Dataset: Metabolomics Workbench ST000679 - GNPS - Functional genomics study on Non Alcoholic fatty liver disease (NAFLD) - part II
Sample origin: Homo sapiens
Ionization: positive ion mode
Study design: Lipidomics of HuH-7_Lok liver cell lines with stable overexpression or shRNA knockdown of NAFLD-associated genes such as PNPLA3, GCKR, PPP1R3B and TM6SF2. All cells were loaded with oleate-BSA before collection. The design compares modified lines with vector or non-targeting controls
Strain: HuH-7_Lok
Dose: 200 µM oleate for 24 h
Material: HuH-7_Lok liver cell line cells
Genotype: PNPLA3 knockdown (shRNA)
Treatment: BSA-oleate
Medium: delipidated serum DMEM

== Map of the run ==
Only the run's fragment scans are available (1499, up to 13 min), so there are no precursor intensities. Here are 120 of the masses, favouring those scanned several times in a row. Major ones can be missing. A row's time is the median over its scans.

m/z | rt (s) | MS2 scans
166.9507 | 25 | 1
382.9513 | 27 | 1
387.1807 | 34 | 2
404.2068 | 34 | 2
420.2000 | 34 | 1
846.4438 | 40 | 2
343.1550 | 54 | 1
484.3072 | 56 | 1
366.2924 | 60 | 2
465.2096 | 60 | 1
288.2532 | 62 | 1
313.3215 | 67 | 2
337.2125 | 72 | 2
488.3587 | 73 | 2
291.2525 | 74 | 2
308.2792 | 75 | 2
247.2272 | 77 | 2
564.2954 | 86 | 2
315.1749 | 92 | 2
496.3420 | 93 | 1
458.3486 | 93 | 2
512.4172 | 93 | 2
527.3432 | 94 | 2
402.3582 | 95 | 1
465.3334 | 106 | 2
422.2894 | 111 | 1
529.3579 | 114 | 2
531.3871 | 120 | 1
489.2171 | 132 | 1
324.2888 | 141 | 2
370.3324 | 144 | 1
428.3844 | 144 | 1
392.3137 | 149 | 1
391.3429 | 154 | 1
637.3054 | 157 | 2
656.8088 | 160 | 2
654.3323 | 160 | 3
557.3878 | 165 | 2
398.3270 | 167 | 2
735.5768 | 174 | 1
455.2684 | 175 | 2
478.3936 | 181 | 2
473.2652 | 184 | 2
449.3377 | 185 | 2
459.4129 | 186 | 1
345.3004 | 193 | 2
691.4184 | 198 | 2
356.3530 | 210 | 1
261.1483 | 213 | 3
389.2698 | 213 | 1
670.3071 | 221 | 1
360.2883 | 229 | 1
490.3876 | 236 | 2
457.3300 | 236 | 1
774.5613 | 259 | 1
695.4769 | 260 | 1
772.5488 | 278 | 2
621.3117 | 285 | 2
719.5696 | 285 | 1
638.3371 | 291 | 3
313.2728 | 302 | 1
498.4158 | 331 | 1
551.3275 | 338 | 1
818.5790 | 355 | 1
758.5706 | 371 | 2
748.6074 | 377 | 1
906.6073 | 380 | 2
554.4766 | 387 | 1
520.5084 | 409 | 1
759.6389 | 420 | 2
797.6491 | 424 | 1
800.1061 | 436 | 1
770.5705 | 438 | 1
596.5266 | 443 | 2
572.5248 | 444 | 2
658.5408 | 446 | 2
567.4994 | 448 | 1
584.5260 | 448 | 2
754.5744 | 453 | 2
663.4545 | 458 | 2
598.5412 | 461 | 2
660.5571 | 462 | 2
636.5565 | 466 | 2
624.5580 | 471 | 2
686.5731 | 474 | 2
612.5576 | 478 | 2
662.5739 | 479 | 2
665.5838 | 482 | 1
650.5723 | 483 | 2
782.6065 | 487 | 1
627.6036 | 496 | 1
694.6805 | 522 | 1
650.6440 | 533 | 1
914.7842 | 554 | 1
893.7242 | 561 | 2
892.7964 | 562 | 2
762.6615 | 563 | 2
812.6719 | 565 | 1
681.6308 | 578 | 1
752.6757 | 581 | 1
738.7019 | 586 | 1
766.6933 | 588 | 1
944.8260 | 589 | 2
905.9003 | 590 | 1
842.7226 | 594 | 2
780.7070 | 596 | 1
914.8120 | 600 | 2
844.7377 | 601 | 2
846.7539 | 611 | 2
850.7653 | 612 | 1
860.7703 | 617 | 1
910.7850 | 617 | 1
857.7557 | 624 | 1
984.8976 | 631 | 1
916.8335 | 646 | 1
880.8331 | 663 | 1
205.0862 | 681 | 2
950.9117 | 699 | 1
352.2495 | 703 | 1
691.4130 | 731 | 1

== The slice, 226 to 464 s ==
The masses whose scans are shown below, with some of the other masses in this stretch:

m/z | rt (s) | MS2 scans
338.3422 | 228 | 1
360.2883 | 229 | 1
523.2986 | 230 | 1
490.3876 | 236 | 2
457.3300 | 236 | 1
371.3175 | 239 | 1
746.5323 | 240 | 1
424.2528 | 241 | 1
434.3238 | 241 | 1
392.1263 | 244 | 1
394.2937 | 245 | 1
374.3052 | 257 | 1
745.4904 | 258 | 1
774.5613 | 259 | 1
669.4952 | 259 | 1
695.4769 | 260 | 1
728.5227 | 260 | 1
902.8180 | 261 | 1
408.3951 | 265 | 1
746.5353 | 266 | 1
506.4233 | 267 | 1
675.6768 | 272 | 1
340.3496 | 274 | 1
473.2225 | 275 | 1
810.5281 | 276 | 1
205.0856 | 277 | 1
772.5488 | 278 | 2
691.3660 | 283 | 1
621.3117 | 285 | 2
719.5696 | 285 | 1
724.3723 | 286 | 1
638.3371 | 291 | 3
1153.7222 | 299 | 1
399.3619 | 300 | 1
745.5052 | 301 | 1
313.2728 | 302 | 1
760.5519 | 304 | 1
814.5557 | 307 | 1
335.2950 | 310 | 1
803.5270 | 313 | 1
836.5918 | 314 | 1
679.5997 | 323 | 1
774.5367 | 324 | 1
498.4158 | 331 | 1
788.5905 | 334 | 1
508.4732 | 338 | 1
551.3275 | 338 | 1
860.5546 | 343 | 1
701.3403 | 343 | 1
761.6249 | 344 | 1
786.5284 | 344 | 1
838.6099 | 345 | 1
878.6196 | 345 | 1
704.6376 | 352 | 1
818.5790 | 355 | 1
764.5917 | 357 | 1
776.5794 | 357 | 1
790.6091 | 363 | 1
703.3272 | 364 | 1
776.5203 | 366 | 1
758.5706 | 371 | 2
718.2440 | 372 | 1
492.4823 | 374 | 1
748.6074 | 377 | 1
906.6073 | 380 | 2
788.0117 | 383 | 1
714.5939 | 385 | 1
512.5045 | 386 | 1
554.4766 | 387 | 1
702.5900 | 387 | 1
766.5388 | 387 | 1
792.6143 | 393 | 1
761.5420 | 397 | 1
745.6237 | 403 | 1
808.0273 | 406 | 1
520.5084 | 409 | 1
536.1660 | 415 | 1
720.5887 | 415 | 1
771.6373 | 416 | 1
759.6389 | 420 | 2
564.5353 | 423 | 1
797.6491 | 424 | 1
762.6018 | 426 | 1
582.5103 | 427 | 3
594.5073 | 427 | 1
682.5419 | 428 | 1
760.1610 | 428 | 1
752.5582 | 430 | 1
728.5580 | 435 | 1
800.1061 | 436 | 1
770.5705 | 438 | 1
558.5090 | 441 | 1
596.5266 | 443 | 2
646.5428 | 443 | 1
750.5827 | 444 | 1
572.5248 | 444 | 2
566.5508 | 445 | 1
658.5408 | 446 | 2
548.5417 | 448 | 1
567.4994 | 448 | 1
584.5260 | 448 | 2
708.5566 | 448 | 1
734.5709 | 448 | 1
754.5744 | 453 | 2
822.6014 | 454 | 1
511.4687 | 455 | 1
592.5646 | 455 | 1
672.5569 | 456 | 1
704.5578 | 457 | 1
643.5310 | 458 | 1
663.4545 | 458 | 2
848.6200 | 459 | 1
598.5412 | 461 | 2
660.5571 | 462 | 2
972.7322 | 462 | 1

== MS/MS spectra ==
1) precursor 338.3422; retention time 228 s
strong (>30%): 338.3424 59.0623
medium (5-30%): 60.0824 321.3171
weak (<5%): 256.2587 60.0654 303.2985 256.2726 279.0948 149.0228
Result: Mass differences fit NH3 to 321.3171. Tentative composition C22H44NO+.

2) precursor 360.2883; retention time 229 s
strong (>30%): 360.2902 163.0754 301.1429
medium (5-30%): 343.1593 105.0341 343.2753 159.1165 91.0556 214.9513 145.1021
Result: Tentative composition C23H38NO2+. A better scan would help confirm this. (p = 0.81)

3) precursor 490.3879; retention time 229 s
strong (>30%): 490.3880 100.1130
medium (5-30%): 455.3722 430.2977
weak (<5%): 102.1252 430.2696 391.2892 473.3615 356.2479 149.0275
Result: Ion C30H52NO4+, likely [M+H]+ of C30H51NO4; structure open. A better scan would help confirm this. (p = 0.77)

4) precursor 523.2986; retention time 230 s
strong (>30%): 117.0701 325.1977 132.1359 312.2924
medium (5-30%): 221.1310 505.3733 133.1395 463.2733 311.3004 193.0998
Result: By mass alone: 117.0701 C9H9+. No confident formula. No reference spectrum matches.

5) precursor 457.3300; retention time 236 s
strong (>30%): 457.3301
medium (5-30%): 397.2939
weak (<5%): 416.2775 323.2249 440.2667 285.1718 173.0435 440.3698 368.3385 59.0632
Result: Ion formula C27H46NaO4+; adduct and structure open. Another ion of the same compound would help confirm this.

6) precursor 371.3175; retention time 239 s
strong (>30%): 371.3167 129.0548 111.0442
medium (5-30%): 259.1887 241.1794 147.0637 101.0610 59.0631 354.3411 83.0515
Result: Fragment formulas: 241.1794 C14H25O3+, 129.0548 C6H9O3+, 111.0442 C6H7O2+. Neutral formula C22H42O4 ([M+H]+); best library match Di(2-ethylhexyl) adipate, SMILES CCCCC(CC)COC(=O)CCCCC(=O)OCC(CC)CCCC. Compound class: Fatty Acyls.

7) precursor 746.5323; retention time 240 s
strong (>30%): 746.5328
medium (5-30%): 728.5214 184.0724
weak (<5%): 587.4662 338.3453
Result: Mass differences fit H2O to 728.5214. Peaks explained: 728.5214 C40H75NO8P+, 587.4662 C37H63O5+, 184.0724 C5H15NO4P+. A weak lead: PC 32:2;O, C40H76NO9P, [M+H]+. (p = 0.56)

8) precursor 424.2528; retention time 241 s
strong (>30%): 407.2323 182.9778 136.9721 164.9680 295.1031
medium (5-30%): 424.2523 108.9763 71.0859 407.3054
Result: Ion C20H42NO4S2+, likely [M+NH4]+ of C20H38O4S2; structure open. (p = 0.95).
Chance of each structure for C20H38O4S2 [M+NH4]+: CCCCC(CC)COC(=O)CSSCC(=O)OCC(CC)CCCC: 29%; CC(C)CCCCCOC(=O)CSSCC(=O)OCCCCCC(C)C: 14%; octyl 2-[(2-octoxy-2-oxoethyl)disulfanyl]acetate, CCCCCCCCOC(=O)CSSCC(=O)OCCCCCCCC: 7%; CCCCC(C)CCOC(=O)CSSCC(=O)OCCC(C)CCCC: 4%; CC(C)CCC(C)COC(=O)CSSCC(=O)OCC(C)CCC(C)C: 3%; something else: 43%

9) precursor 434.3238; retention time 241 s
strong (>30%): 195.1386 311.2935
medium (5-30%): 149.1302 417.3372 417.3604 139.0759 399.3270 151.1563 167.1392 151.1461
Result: Candidate ion formulas, none certain: C26H44NO4+, score 0.12. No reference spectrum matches.

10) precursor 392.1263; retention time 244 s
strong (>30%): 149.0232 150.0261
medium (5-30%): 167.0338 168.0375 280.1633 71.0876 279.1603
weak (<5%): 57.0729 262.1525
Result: Candidate ion formulas, none certain: C16H21F3N3O3S+, score 0.21. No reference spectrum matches.

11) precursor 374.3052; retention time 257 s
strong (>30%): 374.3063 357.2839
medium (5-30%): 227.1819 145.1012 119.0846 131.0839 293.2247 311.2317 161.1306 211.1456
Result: Tentative composition C24H40NO2+.

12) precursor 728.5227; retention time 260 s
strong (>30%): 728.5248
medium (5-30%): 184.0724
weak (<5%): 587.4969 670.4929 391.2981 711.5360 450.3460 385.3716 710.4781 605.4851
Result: Tentative composition C40H75NO8P+. (p = 0.76) Likely class: Glycerophospholipids.

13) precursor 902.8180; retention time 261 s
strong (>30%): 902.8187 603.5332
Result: triacylglycerol; TG 54:3; C57H104O6; [M+NH4]+.

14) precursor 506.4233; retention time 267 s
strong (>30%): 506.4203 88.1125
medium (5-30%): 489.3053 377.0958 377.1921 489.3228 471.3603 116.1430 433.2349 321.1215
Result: By mass alone: 116.1430 C7H18N+, 88.1125 C5H14N+. No confident formula. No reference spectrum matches.

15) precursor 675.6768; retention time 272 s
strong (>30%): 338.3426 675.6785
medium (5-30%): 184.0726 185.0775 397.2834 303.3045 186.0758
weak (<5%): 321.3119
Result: Likely the lipid FA 22:1 amide (C22H43NO, [2M+H]+). Another ion of the same compound would help confirm this. (p = 0.86)

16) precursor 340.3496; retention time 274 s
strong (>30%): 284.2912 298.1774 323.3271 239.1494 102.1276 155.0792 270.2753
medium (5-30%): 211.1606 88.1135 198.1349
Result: By mass alone: 102.1276 C6H16N+. No confident formula. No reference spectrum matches.

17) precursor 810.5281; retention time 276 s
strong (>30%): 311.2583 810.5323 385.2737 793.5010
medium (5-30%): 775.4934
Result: Assigned product ions: 793.5010 C44H74O10P+, 775.4934 C44H72O9P+, 311.2583 C19H35O3+. Ion C44H77NO10P+, likely [M+NH4]+ of C44H73O10P; structure open. (p = 0.98) Likely class: Glycerophospholipids.

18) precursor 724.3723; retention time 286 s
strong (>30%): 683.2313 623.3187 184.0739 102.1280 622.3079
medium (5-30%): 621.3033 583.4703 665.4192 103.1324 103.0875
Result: By mass alone: 103.0875 C4H11N2O+, 102.1280 C6H16N+. No confident formula. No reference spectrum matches.

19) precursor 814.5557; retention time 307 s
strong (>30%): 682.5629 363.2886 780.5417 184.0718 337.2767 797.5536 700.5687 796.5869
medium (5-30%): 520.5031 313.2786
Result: Tentative composition C44H81NO10P+. A better scan would help confirm this. (p = 0.74)

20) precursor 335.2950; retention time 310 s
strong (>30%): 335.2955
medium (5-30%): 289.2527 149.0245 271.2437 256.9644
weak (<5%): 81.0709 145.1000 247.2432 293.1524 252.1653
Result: Mass differences fit C2H6O to 289.2527. Assigned ions: 289.2527 C20H33O+, 271.2437 C20H31+. Likely the lipid FA 20:3 ethyl ester (C22H38O2, [M+H]+).

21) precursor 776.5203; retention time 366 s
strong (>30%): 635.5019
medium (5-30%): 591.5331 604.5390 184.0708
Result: Mass differences fit C2H8NO4P to 635.5019. Ion formula C44H75NO8P+; adduct and structure open.

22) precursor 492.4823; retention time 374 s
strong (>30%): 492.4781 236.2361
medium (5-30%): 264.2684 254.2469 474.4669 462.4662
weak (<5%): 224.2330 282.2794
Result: Assigned ions: 264.2684 C18H34N+, 236.2361 C16H30N+. A weak lead: Cer 32:1;O2, C32H63NO3, [M+H-H2O]+. (p = 0.61)

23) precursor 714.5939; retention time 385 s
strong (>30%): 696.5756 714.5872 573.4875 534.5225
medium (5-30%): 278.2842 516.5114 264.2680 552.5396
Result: A weak lead: HexCer 35:1;O2, C41H79NO8, [M+H]+. (p = 0.59)

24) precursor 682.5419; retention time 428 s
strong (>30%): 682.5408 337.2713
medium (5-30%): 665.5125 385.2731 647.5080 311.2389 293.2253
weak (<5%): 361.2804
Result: Assigned product ions: 665.5125 C43H69O5+, 647.5080 C43H67O4+, 385.2731 C25H37O3+. The fragments point to diacylglycerol: DG 18:2_22:6, C43H68O5, [M+NH4]+. Double-bond positions are not determined.

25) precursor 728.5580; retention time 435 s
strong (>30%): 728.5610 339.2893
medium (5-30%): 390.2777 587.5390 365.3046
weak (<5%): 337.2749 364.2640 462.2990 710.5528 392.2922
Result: Ion C41H79NO7P+, likely [M+H]+ of C41H78NO7P; structure open. (p = 0.97) Likely class: Glycerophospholipids.

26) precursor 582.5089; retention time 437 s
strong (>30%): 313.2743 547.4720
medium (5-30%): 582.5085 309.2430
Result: Assigned ions: 547.4720 C35H63O4+, 313.2743 C19H37O3+. Level 3: DG 16:0_16:2 | C35H64O5 | [M+NH4]+.

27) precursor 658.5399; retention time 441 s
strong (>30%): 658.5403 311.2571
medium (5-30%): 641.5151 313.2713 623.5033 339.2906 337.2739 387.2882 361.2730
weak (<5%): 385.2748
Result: Assigned ions: 641.5151 C41H69O5+, 623.5033 C41H67O4+, 311.2571 C19H35O3+. Lipid: DG 38:6 (C41H68O5, [M+NH4]+).

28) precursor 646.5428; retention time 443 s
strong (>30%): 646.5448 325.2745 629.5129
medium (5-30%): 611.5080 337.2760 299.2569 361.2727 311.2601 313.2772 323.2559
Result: Fragment formulas: 629.5129 C40H69O5+, 611.5080 C40H67O4+, 337.2760 C21H37O3+, 325.2745 C20H37O3+. [M+NH4]+ of DG 37:5, C40H68O5 (rule-based lipid annotation). Only the total of carbons and double bonds is known.

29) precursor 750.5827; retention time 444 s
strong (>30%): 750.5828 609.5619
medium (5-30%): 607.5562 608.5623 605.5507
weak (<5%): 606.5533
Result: Mass differences fit C2H8NO4P to 609.5619. Candidate ion formulas, none certain: C44H81NO6P+, score 0.14. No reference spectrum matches.

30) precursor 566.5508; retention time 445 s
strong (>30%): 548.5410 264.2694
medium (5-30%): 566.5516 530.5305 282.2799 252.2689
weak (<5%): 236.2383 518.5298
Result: Peaks explained: 548.5410 C36H70NO2+, 530.5305 C36H68NO+, 264.2694 C18H34N+. [M+H]+ of Cer 18:1;O2/18:0, C36H71NO3 (rule-based lipid annotation).

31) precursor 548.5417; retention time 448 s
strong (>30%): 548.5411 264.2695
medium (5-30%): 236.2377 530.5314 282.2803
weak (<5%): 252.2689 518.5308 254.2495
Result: Comes out with scan 30, and the two masses fit one molecule, C36H71NO3, as [M+H]+ there and [M+H-H2O]+ here. The ion is then C36H70NO2+.

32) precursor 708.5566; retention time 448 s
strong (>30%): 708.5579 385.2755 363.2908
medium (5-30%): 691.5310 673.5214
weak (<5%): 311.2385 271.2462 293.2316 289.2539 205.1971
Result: Fragment formulas: 691.5310 C45H71O5+, 673.5214 C45H69O4+, 385.2755 C25H37O3+, 363.2908 C23H39O3+. Level 3: DG 20:3_22:6 | C45H70O5 | [M+NH4]+.

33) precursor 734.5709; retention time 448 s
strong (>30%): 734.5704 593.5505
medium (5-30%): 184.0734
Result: Assigned ions: 593.5505 C38H73O4+, 184.0734 C5H15NO4P+. Ion formula C40H81NO8P+; adduct and structure open. (p = 1.00) Likely class: Glycerophospholipids.

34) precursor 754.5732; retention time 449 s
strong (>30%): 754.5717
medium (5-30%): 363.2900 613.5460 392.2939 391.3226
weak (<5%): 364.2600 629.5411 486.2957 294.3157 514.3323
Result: Ion formula C43H81NO7P+; adduct and structure open. (p = 1.00) Likely class: Glycerophospholipids.

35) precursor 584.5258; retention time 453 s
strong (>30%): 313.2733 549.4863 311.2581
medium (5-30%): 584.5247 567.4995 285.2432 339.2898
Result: Fragment formulas: 567.4995 C35H67O5+, 549.4863 C35H65O4+, 313.2733 C19H37O3+, 311.2581 C19H35O3+. DG 16:0_16:1, C35H66O5, [M+NH4]+; diacylglycerol by its class-specific fragments.

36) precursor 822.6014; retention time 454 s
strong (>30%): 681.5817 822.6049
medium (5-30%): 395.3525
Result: Ion formula C47H85NO8P+; adduct and structure open. (p = 0.99) Likely class: Glycerophospholipids.

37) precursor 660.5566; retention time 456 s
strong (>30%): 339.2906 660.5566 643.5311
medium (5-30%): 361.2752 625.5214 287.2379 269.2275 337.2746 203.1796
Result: Assigned ions: 643.5311 C41H71O5+, 625.5214 C41H69O4+, 361.2752 C23H37O3+, 339.2906 C21H39O3+. The fragments point to diacylglycerol: DG 18:1_20:4, C41H70O5, [M+NH4]+.

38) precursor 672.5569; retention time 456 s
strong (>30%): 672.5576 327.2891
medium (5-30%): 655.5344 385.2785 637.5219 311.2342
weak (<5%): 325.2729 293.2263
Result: Assigned ions: 655.5344 C42H71O5+, 637.5219 C42H69O4+, 327.2891 C20H39O3+, 325.2729 C20H37O3+. Tentative composition C42H74NO5+.

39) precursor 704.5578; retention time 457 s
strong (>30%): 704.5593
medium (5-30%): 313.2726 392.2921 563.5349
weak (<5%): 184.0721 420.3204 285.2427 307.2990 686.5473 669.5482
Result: Assigned ions: 392.2921 C20H43NO4P+, 313.2726 C19H37O3+, 285.2427 C17H33O3+. Ion formula C39H79NO7P+; adduct and structure open. (p = 1.00) Likely class: Glycerophospholipids.

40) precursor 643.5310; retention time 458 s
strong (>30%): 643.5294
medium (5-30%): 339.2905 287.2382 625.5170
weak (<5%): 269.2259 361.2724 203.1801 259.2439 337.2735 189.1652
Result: Comes out with scan 37, and together they fit one molecule, C41H70O5, as [M+NH4]+ there and [M+H]+ here. So this ion is probably C41H71O5+.

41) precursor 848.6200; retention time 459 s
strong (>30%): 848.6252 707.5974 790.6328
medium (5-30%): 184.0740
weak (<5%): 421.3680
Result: Assigned product ions: 421.3680 C27H49O3+, 184.0740 C5H15NO4P+. Precursor ion composition C49H87NO8P+; no structure assigned.

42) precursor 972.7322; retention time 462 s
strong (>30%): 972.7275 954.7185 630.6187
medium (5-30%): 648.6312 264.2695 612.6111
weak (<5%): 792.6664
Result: Fragments: 648.6312 C42H82NO3+, 630.6187 C42H80NO2+, 612.6111 C42H78NO+, 264.2695 C18H34N+. Formula C54H101NO13 ([M+H]+), rings plus double bonds: 5. No structure assigned.

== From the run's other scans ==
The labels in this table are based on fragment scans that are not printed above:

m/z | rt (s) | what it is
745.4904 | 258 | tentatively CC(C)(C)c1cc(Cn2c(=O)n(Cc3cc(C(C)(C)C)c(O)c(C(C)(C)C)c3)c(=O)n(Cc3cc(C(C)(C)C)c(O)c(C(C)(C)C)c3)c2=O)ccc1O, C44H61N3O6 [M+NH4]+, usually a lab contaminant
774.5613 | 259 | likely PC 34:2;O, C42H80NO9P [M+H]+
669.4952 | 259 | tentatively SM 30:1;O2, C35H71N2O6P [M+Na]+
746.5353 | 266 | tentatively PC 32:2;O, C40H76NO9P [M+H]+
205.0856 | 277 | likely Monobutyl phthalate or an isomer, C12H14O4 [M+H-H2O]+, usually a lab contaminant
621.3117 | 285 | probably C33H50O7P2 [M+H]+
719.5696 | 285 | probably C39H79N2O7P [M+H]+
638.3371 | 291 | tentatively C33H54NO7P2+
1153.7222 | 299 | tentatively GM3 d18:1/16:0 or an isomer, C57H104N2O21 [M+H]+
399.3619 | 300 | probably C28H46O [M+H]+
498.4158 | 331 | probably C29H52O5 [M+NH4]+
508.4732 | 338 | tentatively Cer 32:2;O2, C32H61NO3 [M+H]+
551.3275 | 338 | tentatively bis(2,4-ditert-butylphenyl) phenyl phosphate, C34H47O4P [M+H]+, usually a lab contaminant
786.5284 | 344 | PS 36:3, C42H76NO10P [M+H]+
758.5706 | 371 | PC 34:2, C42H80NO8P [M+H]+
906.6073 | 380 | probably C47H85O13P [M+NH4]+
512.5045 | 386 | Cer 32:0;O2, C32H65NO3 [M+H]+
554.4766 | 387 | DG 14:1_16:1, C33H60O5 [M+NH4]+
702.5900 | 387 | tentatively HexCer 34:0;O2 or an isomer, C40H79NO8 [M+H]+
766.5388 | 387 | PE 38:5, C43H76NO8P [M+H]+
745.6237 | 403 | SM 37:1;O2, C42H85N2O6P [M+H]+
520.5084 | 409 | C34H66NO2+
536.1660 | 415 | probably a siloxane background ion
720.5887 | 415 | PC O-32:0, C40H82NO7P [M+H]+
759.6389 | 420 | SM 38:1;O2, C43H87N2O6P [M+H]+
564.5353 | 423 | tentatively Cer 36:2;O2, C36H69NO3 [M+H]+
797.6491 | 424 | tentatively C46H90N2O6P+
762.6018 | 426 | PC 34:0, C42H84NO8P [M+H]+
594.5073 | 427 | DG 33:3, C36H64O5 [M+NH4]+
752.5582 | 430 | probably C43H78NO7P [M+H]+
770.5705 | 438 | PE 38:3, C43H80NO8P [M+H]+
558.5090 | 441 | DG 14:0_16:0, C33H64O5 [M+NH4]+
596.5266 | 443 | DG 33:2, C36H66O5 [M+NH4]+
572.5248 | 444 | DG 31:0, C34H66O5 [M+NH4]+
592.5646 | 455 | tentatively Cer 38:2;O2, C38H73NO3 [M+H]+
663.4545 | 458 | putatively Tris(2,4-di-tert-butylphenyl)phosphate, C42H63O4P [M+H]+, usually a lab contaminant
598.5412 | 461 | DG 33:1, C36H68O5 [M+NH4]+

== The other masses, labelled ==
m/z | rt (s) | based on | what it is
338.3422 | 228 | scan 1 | tentatively C22H44NO+
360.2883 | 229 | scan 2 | tentatively C23H38NO2+
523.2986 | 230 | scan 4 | not assigned
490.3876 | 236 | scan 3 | probably C30H51NO4 [M+H]+
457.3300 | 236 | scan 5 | probably C27H46NaO4+
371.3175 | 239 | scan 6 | putatively Di(2-ethylhexyl) adipate, C22H42O4 [M+H]+, usually a lab contaminant
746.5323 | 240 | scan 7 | tentatively PC 32:2;O, C40H76NO9P [M+H]+
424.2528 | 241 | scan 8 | probably C20H38O4S2 [M+NH4]+
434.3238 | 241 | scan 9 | not assigned
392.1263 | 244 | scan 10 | not assigned
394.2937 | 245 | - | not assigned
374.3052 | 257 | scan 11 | tentatively C24H40NO2+
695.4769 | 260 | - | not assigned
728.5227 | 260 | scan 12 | tentatively C40H75NO8P+
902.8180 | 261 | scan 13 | TG 54:3, C57H104O6 [M+NH4]+
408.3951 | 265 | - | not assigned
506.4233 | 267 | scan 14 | not assigned
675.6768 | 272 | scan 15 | likely FA 22:1 amide, C22H43NO [2M+H]+, usually a lab contaminant
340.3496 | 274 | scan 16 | not assigned
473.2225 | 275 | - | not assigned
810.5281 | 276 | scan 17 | probably C44H73O10P [M+NH4]+
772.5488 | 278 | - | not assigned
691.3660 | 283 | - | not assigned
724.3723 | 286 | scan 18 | not assigned
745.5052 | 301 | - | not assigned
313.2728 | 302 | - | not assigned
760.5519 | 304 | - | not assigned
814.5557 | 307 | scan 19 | tentatively C44H81NO10P+
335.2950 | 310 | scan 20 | likely FA 20:3 ethyl ester, C22H38O2 [M+H]+
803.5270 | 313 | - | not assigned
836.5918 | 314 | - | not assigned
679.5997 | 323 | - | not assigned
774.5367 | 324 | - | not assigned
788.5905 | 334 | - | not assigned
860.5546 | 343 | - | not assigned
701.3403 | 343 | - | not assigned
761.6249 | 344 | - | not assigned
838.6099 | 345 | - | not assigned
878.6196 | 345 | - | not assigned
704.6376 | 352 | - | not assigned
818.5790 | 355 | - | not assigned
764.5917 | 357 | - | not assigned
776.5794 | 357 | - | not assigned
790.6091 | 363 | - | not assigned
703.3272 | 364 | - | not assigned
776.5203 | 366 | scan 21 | probably C44H75NO8P+
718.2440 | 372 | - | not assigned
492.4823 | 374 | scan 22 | tentatively Cer 32:1;O2, C32H63NO3 [M+H-H2O]+
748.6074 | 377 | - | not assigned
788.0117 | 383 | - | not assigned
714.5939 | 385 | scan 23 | tentatively HexCer 35:1;O2, C41H79NO8 [M+H]+
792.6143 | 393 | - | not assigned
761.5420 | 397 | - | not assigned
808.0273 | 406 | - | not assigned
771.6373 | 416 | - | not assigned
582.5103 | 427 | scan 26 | DG 16:0_16:2, C35H64O5 [M+NH4]+
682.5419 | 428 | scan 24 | DG 18:2_22:6, C43H68O5 [M+NH4]+
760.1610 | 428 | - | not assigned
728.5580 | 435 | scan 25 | probably C41H78NO7P [M+H]+
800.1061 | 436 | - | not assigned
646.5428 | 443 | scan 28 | DG 37:5, C40H68O5 [M+NH4]+
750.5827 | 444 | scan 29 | not assigned
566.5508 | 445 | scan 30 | Cer 18:1;O2/18:0, C36H71NO3 [M+H]+
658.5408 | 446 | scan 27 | DG 38:6, C41H68O5 [M+NH4]+
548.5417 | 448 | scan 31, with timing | probably [M+H-H2O]+ of the molecule that gives 566.5508 (Cer 18:1;O2/18:0)
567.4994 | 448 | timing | probably [M+H]+ of the molecule that gives 584.5260 (DG 16:0_16:1)
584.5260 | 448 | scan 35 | DG 16:0_16:1, C35H66O5 [M+NH4]+
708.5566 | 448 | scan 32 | DG 20:3_22:6, C45H70O5 [M+NH4]+
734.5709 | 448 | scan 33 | C40H81NO8P+
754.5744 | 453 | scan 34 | C43H81NO7P+
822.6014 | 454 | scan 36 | C47H85NO8P+
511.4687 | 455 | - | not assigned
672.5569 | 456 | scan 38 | tentatively C42H74NO5+
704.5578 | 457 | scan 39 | C39H79NO7P+
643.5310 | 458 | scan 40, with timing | probably [M+H]+ of the molecule that gives 660.5571 (DG 18:1_20:4)
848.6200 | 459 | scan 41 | C49H87NO8P+
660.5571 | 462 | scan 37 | DG 18:1_20:4, C41H70O5 [M+NH4]+
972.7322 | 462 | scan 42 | probably C54H101NO13 [M+H]+

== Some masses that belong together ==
- At 445 s, 2 masses probably come from one molecule, Cer 18:1;O2/18:0 (C36H71NO3): 566.5508 [M+H]+ and 548.5417 [M+H-H2O]+.
- At 448 s, 2 masses probably come from one molecule, DG 16:0_16:1 (C35H66O5): 584.5260 [M+NH4]+ and 567.4994 [M+H]+.
- At 462 s, 2 masses probably come from one molecule, DG 18:1_20:4 (C41H70O5): 660.5571 [M+NH4]+ and 643.5310 [M+H]+.